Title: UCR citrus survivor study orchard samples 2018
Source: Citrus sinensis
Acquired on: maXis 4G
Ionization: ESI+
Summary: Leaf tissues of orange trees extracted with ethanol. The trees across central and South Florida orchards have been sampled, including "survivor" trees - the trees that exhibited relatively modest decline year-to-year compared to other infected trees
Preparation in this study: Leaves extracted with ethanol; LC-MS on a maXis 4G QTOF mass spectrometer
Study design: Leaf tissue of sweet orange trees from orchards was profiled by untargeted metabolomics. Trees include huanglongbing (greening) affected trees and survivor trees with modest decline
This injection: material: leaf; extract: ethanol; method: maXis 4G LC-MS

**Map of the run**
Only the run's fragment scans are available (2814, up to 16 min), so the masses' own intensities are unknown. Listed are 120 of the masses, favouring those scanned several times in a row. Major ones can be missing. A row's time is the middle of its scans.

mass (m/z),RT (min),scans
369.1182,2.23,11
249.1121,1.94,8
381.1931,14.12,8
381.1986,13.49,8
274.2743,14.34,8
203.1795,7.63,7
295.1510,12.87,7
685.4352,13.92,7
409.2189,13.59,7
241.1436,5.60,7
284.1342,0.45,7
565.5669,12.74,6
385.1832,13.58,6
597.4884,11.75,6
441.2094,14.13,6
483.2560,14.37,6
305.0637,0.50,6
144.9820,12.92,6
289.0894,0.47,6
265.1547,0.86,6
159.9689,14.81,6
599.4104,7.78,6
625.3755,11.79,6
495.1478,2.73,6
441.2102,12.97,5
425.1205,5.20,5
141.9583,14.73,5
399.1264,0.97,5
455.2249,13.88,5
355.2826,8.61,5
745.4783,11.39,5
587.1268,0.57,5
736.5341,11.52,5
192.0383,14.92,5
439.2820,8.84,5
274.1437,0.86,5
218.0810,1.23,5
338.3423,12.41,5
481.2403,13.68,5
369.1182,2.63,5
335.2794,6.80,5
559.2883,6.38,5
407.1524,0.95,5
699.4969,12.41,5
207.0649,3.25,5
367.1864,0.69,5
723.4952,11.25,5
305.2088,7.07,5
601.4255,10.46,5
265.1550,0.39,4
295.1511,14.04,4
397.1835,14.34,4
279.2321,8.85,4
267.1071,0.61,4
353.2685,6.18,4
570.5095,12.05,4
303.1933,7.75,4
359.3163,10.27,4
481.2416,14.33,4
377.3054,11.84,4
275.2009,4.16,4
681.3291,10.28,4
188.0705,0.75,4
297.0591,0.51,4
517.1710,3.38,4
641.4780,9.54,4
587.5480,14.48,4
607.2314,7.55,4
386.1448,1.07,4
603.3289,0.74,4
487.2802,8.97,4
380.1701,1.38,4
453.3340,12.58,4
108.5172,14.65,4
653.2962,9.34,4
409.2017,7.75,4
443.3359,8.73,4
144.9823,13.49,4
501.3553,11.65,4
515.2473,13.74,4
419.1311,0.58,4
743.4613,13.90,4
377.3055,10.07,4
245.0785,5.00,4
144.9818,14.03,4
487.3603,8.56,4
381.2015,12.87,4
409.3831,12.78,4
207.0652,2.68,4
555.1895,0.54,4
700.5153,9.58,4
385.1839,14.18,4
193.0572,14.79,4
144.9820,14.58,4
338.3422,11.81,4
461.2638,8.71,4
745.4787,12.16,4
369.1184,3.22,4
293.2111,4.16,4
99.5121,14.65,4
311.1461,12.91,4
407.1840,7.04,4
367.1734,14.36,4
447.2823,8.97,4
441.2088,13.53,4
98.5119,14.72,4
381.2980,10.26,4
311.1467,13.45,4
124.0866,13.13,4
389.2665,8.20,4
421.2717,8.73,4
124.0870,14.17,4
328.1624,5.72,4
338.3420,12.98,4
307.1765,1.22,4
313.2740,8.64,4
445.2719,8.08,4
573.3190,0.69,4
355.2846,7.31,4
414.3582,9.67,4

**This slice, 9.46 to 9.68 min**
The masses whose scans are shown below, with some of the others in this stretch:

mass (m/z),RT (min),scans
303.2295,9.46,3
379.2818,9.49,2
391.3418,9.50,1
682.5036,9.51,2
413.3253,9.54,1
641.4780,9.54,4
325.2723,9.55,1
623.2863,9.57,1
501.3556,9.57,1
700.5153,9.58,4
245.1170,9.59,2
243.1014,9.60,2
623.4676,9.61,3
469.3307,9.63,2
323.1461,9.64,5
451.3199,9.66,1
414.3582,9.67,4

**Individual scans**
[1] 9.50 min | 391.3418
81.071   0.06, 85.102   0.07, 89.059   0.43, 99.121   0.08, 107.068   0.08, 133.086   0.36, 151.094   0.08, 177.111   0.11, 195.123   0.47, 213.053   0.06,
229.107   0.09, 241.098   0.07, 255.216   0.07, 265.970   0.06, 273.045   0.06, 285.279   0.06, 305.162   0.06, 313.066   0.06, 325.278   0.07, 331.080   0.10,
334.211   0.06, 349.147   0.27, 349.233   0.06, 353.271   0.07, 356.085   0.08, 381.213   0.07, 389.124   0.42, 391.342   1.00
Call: Likely formula C22H46O5 ([M+H]+, ion C22H47O5+).

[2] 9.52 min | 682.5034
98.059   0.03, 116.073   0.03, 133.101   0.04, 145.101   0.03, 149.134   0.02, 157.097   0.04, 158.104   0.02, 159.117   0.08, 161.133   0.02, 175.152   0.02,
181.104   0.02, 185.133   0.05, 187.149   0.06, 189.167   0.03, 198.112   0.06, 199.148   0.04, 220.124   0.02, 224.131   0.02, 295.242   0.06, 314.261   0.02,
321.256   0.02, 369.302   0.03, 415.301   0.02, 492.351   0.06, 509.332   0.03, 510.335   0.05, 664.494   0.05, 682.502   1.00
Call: Tentative composition C42H68NO6+.

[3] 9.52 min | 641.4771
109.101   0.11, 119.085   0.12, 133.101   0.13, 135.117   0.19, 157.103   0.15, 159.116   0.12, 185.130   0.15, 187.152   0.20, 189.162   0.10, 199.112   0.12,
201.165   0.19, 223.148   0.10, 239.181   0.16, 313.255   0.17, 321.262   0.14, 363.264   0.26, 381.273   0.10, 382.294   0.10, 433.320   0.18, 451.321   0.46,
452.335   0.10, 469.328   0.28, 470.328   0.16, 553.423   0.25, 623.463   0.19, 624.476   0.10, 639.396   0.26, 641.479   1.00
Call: Ion formula C40H65O6+; adduct and structure open.

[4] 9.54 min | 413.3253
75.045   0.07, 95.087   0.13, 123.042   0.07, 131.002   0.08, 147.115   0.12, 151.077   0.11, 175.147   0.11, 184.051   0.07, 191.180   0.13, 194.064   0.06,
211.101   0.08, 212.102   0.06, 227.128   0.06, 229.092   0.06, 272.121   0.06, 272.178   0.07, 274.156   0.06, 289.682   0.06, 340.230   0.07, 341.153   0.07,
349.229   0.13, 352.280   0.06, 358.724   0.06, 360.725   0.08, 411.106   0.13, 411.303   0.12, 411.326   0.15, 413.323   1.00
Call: Comes out with scan 1, and the two masses fit one molecule, C22H46O5, as [M+H]+ there and [M+Na]+ here. So this ion is probably C22H46NaO5+.

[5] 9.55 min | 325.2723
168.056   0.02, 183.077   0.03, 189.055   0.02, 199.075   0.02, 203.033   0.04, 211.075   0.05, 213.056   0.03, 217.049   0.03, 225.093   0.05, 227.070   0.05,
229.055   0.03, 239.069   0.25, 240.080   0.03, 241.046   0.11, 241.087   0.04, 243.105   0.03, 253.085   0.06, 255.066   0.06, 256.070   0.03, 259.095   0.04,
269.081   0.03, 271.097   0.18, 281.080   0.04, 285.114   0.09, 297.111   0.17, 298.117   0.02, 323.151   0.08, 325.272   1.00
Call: Tentative composition C18H38NaO3+. This ion alone may not settle the call.

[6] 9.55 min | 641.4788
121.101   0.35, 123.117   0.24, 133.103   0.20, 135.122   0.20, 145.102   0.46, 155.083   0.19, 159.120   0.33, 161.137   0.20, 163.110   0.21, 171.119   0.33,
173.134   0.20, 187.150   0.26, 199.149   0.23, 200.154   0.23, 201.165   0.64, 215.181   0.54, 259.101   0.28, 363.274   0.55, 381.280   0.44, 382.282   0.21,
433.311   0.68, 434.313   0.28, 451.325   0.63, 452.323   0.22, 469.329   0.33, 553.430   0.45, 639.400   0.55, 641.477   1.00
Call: Tentative composition C40H65O6+.

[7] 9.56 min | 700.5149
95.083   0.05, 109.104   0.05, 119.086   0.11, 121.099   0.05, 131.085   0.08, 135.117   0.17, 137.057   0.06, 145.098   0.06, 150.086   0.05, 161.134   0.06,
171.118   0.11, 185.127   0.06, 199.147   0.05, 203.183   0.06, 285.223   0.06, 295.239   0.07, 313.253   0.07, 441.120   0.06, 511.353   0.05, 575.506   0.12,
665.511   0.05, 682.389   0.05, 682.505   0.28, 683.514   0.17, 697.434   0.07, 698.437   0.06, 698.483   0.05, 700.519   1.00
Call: Precursor loses H2O to 682.505. By mass alone: 135.117 C10H15+, 131.085 C10H11+, 119.086 C9H11+. No confident formula. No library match.

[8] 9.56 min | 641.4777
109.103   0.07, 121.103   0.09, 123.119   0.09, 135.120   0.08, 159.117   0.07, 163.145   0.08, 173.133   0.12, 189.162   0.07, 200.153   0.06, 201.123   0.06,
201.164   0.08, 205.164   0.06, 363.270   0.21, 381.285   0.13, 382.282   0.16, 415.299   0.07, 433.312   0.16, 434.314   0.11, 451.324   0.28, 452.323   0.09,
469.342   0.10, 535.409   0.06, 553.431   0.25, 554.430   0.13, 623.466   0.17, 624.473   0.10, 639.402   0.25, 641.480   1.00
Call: Ion formula C40H65O6+; adduct and structure open. A better scan would help confirm this.

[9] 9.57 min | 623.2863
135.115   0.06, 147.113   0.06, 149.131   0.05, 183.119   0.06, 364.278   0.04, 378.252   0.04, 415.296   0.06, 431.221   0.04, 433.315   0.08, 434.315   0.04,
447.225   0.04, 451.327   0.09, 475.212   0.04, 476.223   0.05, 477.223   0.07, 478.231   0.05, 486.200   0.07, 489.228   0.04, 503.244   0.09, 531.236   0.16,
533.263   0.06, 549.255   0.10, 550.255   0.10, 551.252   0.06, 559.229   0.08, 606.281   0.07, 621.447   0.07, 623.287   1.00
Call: Tentative composition C36H39N4O6+.

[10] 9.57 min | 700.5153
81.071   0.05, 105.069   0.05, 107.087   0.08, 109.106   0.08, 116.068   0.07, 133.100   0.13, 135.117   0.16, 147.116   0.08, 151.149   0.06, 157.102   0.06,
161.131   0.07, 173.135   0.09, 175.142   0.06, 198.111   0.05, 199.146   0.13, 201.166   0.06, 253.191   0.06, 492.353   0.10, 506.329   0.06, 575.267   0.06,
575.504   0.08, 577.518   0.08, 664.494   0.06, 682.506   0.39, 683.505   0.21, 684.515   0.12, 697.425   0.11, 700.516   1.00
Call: Tentative composition C42H70NO7+.

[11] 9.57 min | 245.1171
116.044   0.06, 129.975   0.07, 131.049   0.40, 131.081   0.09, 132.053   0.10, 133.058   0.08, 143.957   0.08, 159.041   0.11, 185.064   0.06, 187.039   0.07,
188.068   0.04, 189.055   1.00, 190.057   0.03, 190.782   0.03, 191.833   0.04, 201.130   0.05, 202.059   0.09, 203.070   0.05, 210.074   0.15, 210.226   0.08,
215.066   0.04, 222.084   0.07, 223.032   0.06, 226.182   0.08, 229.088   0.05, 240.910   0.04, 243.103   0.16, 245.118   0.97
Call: Tentatively Osthole, COc1ccc2ccc(=O)oc2c1CC=C(C)C (C15H16O3, [M+H]+). (p = 0.57). Likely class: Coumarins and derivatives.
Candidates for C15H16O3 [M+H]+, with the chance of each: Osthole, COc1ccc2ccc(=O)oc2c1CC=C(C)C: 57% | not listed: 43%
Peaks: 245.118: C15H17O3+ precursor | 203.070: C12H11O3+ loss of C3H6 | 189.055: C11H9O3+ loss of C4H8 | 187.039: C11H7O3+ loss of C4H10 | 131.049: C9H7O+

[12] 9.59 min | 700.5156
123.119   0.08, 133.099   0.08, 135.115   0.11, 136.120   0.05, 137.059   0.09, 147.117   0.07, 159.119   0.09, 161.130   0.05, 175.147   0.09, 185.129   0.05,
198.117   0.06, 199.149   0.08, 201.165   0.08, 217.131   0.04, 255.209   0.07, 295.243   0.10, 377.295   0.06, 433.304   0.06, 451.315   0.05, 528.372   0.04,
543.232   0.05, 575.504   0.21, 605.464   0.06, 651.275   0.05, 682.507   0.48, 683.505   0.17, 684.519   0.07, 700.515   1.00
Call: Ion formula C42H70NO7+; adduct and structure open.

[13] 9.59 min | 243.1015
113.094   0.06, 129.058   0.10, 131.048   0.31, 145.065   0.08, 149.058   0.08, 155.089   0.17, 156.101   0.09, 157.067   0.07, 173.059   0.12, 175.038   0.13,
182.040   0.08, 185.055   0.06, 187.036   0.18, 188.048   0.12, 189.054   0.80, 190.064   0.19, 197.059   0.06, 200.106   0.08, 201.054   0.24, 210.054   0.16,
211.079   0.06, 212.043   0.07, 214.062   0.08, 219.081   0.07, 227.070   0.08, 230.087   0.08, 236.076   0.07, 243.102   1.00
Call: Ion formula C15H15O3+; adduct and structure open.

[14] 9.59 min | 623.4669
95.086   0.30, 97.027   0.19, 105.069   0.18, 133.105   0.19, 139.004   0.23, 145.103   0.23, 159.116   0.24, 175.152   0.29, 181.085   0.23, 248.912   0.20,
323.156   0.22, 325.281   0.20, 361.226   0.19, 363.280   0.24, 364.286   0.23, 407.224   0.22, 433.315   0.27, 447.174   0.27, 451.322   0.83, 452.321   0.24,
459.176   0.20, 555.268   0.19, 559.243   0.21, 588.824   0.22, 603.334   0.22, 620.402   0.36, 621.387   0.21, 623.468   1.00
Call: By mass alone: 159.116 C12H15+. No confident formula. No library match.

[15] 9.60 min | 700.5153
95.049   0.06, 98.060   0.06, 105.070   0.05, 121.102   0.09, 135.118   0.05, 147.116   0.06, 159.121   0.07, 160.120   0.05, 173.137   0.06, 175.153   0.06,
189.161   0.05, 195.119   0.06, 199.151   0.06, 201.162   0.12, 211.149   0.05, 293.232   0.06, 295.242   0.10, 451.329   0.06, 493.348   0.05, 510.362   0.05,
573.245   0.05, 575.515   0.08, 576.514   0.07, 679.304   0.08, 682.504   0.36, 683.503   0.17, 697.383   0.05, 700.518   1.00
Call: Precursor loses H2O to 682.504. By mass alone: 121.102 C9H13+, 105.070 C8H9+, 95.049 C6H7O+. No confident formula. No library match.

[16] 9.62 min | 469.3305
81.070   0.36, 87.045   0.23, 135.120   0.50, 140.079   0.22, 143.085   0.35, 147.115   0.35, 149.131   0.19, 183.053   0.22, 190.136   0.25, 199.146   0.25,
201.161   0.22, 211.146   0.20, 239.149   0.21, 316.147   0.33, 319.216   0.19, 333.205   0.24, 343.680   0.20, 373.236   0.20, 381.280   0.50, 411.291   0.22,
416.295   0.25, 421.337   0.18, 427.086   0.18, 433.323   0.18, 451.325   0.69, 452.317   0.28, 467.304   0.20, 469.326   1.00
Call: By mass alone: 143.085 C11H11+, 81.070 C6H9+. No confident formula. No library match.

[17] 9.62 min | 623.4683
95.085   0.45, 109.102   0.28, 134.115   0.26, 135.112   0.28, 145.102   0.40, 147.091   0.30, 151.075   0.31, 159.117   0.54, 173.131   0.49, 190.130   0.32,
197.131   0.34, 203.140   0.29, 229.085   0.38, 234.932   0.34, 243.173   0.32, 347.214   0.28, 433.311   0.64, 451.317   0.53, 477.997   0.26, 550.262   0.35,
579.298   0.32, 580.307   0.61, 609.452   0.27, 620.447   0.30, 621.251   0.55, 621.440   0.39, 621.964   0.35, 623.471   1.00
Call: Tentative composition C40H63O5+.

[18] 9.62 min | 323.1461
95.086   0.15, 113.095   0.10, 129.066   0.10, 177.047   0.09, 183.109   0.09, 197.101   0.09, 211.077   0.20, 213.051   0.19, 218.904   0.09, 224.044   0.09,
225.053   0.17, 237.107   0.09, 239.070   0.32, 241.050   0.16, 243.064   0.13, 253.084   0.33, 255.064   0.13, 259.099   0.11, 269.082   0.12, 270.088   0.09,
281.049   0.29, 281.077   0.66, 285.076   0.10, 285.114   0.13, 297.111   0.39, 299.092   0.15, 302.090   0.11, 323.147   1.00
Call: By mass alone: 129.066 C5H9N2O2+, 95.086 C7H11+. No confident formula. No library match.

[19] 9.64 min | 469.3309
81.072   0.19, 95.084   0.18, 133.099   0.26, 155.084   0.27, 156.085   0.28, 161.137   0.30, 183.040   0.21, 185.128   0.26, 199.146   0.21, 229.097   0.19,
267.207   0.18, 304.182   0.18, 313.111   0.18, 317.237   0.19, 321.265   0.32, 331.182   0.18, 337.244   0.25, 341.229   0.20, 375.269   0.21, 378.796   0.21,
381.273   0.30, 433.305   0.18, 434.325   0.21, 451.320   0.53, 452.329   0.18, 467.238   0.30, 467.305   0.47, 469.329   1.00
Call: Ion formula C30H45O4+; adduct and structure open. Some main peaks are unassigned, so the spectrum may be mixed.

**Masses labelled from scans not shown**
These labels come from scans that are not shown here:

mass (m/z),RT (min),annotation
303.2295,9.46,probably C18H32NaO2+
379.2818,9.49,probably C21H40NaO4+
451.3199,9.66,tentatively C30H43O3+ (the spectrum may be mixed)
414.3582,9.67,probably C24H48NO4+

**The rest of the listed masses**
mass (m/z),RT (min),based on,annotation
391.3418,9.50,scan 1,probably C22H46O5 [M+H]+
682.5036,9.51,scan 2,tentatively C42H68NO6+
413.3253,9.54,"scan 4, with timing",probably [M+Na]+ of the molecule that gives 391.3418 (C22H46O5)
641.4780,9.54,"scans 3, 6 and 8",probably C40H65O6+
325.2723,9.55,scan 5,tentatively C18H38NaO3+
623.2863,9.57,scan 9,tentatively C36H39N4O6+
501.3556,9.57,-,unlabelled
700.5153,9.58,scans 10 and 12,tentatively C42H70NO7+
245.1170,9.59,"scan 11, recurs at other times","tentatively Osthole, C15H16O3 [M+H]+ (perhaps background, or a peak's tail)"
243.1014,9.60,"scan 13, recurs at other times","probably C15H15O3+ (perhaps background, or a peak's tail)"
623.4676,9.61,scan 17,tentatively C40H63O5+
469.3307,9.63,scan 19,probably C30H45O4+ (the spectrum may be mixed)
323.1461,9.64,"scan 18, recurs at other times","unlabelled (perhaps background, or a peak's tail)"

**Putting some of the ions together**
- At 9.50 min, 2 masses probably come from one molecule, C22H46O5: 391.3418 [M+H]+ and 413.3253 [M+Na]+.